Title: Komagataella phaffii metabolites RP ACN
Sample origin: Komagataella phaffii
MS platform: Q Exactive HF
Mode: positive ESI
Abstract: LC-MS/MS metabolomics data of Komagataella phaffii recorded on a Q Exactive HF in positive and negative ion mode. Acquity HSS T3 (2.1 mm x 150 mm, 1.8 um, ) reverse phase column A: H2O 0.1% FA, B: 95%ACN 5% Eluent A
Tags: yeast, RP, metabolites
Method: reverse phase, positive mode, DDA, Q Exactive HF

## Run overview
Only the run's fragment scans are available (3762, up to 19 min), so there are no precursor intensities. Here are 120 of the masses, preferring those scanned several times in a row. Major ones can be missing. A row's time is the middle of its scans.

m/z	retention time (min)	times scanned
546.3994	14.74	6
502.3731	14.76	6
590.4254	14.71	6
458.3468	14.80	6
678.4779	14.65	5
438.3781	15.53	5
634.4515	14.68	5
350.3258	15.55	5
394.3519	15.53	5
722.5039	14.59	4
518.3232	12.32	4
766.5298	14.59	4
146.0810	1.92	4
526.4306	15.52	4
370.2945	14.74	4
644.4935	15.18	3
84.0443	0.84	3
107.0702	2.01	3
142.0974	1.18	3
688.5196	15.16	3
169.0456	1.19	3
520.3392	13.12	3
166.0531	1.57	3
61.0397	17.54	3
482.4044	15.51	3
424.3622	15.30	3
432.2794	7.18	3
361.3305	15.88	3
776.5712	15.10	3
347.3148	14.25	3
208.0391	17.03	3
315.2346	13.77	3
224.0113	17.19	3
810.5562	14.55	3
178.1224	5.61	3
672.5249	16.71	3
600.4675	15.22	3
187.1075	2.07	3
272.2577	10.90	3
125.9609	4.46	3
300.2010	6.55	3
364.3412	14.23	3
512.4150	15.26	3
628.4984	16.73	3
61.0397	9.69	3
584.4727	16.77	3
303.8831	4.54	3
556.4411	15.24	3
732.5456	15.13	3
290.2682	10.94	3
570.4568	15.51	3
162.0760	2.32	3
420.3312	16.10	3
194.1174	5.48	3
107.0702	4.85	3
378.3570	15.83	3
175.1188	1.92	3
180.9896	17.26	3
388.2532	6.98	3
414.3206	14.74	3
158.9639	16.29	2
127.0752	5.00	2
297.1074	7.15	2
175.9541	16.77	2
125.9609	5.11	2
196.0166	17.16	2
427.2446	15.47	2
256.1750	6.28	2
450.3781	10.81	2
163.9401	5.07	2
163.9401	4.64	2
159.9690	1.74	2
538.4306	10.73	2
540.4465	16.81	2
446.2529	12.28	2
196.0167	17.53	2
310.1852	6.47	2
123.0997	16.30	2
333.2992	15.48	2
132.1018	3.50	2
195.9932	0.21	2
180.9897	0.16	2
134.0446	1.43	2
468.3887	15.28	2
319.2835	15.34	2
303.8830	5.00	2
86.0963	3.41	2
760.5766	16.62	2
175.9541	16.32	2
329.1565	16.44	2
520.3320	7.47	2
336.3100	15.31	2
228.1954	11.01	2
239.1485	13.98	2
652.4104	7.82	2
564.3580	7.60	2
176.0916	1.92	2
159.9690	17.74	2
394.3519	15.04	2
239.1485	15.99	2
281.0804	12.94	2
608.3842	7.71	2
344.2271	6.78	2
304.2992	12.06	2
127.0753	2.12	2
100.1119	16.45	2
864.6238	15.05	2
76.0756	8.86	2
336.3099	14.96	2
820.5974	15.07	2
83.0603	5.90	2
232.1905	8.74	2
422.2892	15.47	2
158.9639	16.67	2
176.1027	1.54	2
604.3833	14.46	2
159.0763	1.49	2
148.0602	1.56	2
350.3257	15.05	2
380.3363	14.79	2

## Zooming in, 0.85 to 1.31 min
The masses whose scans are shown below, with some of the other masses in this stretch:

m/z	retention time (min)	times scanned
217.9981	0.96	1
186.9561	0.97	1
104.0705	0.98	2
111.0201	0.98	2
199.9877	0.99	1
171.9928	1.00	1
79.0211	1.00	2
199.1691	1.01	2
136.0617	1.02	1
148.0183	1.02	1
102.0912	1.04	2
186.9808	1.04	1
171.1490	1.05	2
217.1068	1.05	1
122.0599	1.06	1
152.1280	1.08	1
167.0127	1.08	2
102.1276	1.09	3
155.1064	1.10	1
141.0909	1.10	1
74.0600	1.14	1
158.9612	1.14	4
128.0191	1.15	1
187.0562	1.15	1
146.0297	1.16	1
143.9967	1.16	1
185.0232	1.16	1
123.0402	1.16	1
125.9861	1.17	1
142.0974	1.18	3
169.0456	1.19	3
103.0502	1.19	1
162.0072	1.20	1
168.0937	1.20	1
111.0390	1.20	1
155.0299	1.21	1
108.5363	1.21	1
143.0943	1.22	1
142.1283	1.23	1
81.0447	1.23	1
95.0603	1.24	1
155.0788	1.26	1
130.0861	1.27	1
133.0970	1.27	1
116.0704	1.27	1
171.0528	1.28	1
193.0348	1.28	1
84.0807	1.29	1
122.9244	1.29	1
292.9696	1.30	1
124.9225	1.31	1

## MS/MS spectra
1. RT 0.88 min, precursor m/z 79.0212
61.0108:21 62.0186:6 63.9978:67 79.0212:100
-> [M+H]+ of C2H6OS; probably Dimethyl sulfoxide, C[S+](C)[O-] or a near isomer.
Fragment ions:
  61.0108: C2H5S+ (H2O lost)
  79.0212: precursor
Chance of each structure for C2H6OS [M+H]+:
  0.39 Dimethyl sulfoxide, C[S+](C)[O-]
  0.61 other

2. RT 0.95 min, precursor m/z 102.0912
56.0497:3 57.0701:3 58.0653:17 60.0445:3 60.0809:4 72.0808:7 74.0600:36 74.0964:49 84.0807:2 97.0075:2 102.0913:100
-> The ion is C5H12NO+.
Fragment ions:
  56.0497: C3H6N+ (C2H6O lost)
  57.0701: C4H9+ (CH3NO lost)
  58.0653: C3H8N+ (C2H4O lost)
  60.0445: C2H6NO+ (C3H6 lost)
  60.0809: C3H10N+ (C2H2O lost)
  72.0808: C4H10N+ (CH2O lost)
  74.0600: C3H8NO+ (C2H4 lost)
  74.0964: C4H12N+ (CO lost)
  102.0913: precursor

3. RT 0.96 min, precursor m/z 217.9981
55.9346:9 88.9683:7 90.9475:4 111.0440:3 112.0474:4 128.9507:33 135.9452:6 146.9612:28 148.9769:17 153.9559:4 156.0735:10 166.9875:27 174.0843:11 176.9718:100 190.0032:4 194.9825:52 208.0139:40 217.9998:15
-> Reads as inorganic or metal-containing ion.

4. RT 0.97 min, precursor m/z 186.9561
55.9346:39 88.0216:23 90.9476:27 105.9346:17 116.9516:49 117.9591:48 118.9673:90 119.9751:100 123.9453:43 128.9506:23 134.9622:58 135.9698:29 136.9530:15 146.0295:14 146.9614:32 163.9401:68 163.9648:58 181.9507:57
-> Reads as inorganic or metal-containing ion.

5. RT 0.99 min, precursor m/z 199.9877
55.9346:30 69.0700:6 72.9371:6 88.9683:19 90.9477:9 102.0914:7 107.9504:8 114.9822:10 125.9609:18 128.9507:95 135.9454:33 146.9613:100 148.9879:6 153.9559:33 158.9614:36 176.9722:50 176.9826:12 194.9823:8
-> Reads as inorganic or metal-containing ion.

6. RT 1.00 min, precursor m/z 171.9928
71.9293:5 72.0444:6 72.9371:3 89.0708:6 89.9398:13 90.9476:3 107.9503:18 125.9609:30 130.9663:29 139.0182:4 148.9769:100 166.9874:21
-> Reads as inorganic or metal-containing ion.

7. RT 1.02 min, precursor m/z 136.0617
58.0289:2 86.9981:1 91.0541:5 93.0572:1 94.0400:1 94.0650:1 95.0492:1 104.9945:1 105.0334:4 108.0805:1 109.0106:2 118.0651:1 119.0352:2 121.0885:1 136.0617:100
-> The ion is C5H6N5+.

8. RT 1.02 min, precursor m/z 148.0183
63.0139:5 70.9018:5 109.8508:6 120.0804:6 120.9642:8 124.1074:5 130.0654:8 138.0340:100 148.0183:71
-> No formula scored well. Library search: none.

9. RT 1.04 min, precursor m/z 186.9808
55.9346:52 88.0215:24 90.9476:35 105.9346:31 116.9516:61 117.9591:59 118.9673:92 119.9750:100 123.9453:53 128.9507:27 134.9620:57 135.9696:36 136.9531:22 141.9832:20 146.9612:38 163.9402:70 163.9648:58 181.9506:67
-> Reads as inorganic or metal-containing ion.

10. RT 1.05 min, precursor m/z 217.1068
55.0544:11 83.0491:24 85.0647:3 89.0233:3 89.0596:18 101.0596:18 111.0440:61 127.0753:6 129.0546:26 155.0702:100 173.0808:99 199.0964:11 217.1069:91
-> The ion is C10H17O5+.
Fragment ions:
  55.0544: C4H7+
  83.0491: C5H7O+
  89.0596: C4H9O2+
  101.0596: C5H9O2+
  111.0440: C6H7O2+
  127.0753: C7H11O2+ (C3H6O3 lost)
  129.0546: C6H9O3+ (C4H8O2 lost)
  155.0702: C8H11O3+ (C2H6O2 lost)
  173.0808: C8H13O4+ (C2H4O lost)
  199.0964: C10H15O4+ (H2O lost)
  217.1069: precursor

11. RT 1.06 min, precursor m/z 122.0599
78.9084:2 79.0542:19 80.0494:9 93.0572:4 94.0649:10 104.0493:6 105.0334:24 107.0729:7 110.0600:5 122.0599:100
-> The ion is C7H8NO+.
Fragment ions:
  79.0542: C6H7+ (HNCO lost)
  80.0494: C5H6N+ (C2H2O lost)
  93.0572: C6H7N+•
  94.0649: C6H8N+ (CO lost)
  104.0493: C7H6N+ (H2O lost)
  105.0334: C7H5O+ (NH3 lost)
  122.0599: precursor

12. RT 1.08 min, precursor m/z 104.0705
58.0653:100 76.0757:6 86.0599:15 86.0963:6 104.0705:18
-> Ion C4H10NO2+, likely [M+H]+ of C4H9NO2; structure open.
Fragment ions:
  58.0653: C3H8N+ (CH2O2 lost)
  76.0757: C3H10NO+ (CO lost)
  86.0599: C4H8NO+ (H2O lost)
  104.0705: precursor

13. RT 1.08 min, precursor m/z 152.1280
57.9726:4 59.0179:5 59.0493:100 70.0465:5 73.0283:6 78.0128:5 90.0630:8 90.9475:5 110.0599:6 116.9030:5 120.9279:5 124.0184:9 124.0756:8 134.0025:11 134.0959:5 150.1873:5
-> Ion C6H18NO3+, likely [M+NH4]+ of C6H14O3; structure open.
Fragment ions:
  59.0493: C3H7O+
  73.0283: C3H5O2+
Chance of each structure for C6H14O3 [M+NH4]+:
  0.07 1,1'-oxydi-2-propanol, CC(O)COCC(C)O
  0.04 Diglyme, COCCOCCOC
  0.89 other

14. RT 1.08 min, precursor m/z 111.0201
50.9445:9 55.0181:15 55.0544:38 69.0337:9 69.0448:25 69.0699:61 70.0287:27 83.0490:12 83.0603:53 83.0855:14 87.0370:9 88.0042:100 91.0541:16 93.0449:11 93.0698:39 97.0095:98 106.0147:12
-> Low-mass fragments fit 55.0181 C3H3O+. No formula scored well. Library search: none.

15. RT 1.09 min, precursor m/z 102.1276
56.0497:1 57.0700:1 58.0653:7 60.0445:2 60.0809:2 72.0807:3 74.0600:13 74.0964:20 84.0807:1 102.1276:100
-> Ion C6H16N+, likely [M+H]+ of C6H15N; structure open.
Fragment ions:
  57.0700: C4H9+ (C2H7N lost)
  58.0653: C3H8N+ (C3H8 lost)
  60.0809: C3H10N+ (C3H6 lost)
  72.0807: C4H10N+ (C2H6 lost)
  74.0964: C4H12N+ (C2H4 lost)
  102.1276: precursor
Chance of each structure for C6H15N [M+H]+:
  0.45 Triethylamine, CCN(CC)CC
  0.55 other

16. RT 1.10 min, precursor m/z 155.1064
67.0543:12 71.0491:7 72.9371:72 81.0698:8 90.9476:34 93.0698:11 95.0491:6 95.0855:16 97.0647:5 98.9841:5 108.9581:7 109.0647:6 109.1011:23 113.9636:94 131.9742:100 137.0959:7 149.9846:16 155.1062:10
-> Ion C9H15O2+, likely [M+H]+ of C9H14O2; structure open. Much of the strong signal is not assigned to this ion.

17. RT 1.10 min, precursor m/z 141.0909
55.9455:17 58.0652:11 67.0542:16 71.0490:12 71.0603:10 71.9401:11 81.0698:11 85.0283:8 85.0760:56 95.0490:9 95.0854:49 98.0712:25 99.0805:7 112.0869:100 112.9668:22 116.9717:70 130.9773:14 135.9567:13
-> Ion C8H13O2+, likely [M+H]+ of C8H12O2; structure open.

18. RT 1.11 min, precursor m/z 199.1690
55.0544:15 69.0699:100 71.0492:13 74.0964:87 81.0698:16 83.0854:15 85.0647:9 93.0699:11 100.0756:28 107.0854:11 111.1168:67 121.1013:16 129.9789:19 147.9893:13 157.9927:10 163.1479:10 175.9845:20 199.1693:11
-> Ion C12H23O2+, likely [M+H]+ of C12H22O2; structure open.
Fragment ions:
  55.0544: C4H7+
  69.0699: C5H9+
  71.0492: C4H7O+
  81.0698: C6H9+
  83.0854: C6H11+
  85.0647: C5H9O+
  93.0699: C7H9+
  107.0854: C8H11+
  111.1168: C8H15+ (C4H8O2 lost)
  121.1013: C9H13+
  163.1479: C12H19+ (2 H2O lost)
  199.1693: precursor

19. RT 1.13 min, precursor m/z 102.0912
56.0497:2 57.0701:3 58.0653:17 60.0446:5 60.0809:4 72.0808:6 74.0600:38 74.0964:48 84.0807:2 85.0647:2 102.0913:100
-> The ion is C5H12NO+.
Fragment ions:
  56.0497: C3H6N+ (C2H6O lost)
  57.0701: C4H9+ (CH3NO lost)
  58.0653: C3H8N+ (C2H4O lost)
  60.0446: C2H6NO+ (C3H6 lost)
  60.0809: C3H10N+ (C2H2O lost)
  72.0808: C4H10N+ (CH2O lost)
  74.0600: C3H8NO+ (C2H4 lost)
  74.0964: C4H12N+ (CO lost)
  102.0913: precursor

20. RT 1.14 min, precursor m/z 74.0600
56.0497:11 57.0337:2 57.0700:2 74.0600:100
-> Tentatively Aminoacetone, CC(=O)CN (C3H7NO, [M+H]+).
Fragment ions:
  56.0497: C3H6N+ (H2O lost)
  57.0337: C3H5O+ (NH3 lost)
  74.0600: precursor
Chance of each structure for C3H7NO [M+H]+:
  0.52 Aminoacetone, CC(=O)CN
  0.48 other

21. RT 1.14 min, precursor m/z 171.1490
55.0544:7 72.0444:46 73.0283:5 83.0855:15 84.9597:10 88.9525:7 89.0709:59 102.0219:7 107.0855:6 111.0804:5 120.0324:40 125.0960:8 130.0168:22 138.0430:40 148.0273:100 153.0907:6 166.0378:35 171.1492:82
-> The ion is C9H19N2O+. This scan alone may not settle the call. Much of the strong signal is not assigned to this ion.

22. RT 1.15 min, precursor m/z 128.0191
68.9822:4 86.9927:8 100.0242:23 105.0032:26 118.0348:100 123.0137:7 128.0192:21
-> Likely magnesium adduct ion: MgC3H6NO3+.

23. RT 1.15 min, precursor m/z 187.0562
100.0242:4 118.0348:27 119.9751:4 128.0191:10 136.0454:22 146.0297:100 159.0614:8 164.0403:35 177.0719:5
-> Likely magnesium adduct ion: MgC5H11N2O4+.

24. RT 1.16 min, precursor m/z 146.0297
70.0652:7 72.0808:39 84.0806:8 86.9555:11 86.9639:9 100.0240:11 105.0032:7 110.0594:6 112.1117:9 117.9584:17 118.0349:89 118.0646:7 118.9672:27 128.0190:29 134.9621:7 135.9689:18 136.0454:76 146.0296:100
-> Neutral losses: H2O to 128.0190, CO to 118.0349, CH2O2 to 100.0240, C3H9N to 86.9555. No formula scored well. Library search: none.

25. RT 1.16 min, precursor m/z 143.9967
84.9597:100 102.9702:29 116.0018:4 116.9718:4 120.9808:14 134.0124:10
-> Likely calcium adduct ion: CaC4H5N2Na+.

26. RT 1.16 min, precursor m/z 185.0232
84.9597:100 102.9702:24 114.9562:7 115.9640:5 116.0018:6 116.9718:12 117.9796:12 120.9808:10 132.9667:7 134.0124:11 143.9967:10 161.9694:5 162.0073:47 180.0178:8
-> Likely calcium adduct ion: CaC5H9N2O3+.

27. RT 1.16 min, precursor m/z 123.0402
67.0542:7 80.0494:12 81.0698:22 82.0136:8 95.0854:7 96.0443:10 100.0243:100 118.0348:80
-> Likely magnesium adduct ion: MgC4H7N2O+.

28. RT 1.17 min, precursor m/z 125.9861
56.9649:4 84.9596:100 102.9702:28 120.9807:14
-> Likely calcium adduct ion: CaC3H4NO2+.

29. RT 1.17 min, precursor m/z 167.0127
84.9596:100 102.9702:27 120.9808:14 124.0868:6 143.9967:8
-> Reads as inorganic or metal-containing ion.

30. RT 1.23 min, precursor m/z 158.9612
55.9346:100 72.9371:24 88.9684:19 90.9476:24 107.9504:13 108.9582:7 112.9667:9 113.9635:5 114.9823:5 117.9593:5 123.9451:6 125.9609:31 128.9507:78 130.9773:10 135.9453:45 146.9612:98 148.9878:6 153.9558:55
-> Reads as inorganic or metal-containing ion.

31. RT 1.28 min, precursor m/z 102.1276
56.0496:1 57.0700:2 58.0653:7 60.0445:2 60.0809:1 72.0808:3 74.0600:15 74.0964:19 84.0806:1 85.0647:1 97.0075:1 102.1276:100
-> Ion C6H16N+, likely [M+H]+ of C6H15N; structure open.
Fragment ions:
  57.0700: C4H9+ (C2H7N lost)
  58.0653: C3H8N+ (C3H8 lost)
  60.0809: C3H10N+ (C3H6 lost)
  72.0808: C4H10N+ (C2H6 lost)
  74.0964: C4H12N+ (C2H4 lost)
  102.1276: precursor
Chance of each structure for C6H15N [M+H]+:
  0.45 Triethylamine, CCN(CC)CC
  0.55 other

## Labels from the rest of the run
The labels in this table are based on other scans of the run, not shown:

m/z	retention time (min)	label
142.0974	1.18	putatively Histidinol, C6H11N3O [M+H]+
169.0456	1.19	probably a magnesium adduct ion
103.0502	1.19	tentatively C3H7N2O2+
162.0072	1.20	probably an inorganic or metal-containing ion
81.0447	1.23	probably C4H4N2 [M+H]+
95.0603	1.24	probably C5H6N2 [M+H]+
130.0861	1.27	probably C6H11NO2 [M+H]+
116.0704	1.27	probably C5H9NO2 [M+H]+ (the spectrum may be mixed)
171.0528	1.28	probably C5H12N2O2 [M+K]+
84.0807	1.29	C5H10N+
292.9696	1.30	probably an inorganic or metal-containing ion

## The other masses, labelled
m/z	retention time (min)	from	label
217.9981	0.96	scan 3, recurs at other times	probably an inorganic or metal-containing ion (perhaps background, or a peak's tail)
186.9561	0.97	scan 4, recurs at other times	probably an inorganic or metal-containing ion (perhaps background, or a peak's tail)
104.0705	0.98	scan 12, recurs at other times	probably C4H9NO2 [M+H]+ (perhaps background, or a peak's tail)
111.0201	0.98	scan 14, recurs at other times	unassigned (perhaps background, or a peak's tail)
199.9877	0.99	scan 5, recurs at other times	probably an inorganic or metal-containing ion (perhaps background, or a peak's tail)
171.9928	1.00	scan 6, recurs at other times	probably an inorganic or metal-containing ion (perhaps background, or a peak's tail)
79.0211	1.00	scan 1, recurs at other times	likely Dimethyl sulfoxide or an isomer, C2H6OS [M+H]+, usually a lab contaminant (perhaps background, or a peak's tail)
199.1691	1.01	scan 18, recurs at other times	probably C12H22O2 [M+H]+ (perhaps background, or a peak's tail)
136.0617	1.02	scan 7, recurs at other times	probably C5H6N5+ (perhaps background, or a peak's tail)
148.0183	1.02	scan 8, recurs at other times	unassigned (perhaps background, or a peak's tail)
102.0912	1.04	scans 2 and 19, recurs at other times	C5H12NO+ (perhaps background, or a peak's tail)
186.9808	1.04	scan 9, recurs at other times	probably an inorganic or metal-containing ion (perhaps background, or a peak's tail)
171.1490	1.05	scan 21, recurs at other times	probably C9H19N2O+ (the spectrum may be mixed) (perhaps background, or a peak's tail)
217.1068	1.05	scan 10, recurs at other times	C10H17O5+ (perhaps background, or a peak's tail)
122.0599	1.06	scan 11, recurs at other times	C7H8NO+ (perhaps background, or a peak's tail)
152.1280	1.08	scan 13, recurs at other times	probably C6H14O3 [M+NH4]+ (perhaps background, or a peak's tail)
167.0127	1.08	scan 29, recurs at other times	probably an inorganic or metal-containing ion (perhaps background, or a peak's tail)
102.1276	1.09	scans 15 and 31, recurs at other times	probably C6H15N [M+H]+ (perhaps background, or a peak's tail)
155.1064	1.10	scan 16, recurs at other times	probably C9H14O2 [M+H]+ (the spectrum may be mixed) (perhaps background, or a peak's tail)
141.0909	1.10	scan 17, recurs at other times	probably C8H12O2 [M+H]+ (perhaps background, or a peak's tail)
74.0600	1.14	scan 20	tentatively Aminoacetone, C3H7NO [M+H]+
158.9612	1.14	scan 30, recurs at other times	probably an inorganic or metal-containing ion (perhaps background, or a peak's tail)
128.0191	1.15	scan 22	probably a magnesium adduct ion
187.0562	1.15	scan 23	probably a magnesium adduct ion
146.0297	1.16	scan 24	unassigned
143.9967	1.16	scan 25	probably a calcium adduct ion
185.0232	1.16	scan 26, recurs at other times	probably a calcium adduct ion (perhaps background, or a peak's tail)
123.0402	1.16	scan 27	probably a magnesium adduct ion
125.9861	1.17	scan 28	probably a calcium adduct ion
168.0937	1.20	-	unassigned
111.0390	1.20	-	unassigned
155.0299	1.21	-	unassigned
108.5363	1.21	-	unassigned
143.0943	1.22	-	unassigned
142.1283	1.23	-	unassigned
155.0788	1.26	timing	probably [M+Na]+ of the molecule that gives 171.0528 (C5H12N2O2)
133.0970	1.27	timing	probably [M+NH4]+ of the molecule that gives 116.0704 (C5H9NO2)
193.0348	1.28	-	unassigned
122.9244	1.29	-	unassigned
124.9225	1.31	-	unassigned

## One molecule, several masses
- At 1.27 min, 2 masses probably come from one molecule, C5H9NO2: 116.0704 [M+H]+ and 133.0970 [M+NH4]+.
- At 1.28 min, 2 masses probably come from one molecule, C5H12N2O2: 171.0528 [M+K]+ and 155.0788 [M+Na]+.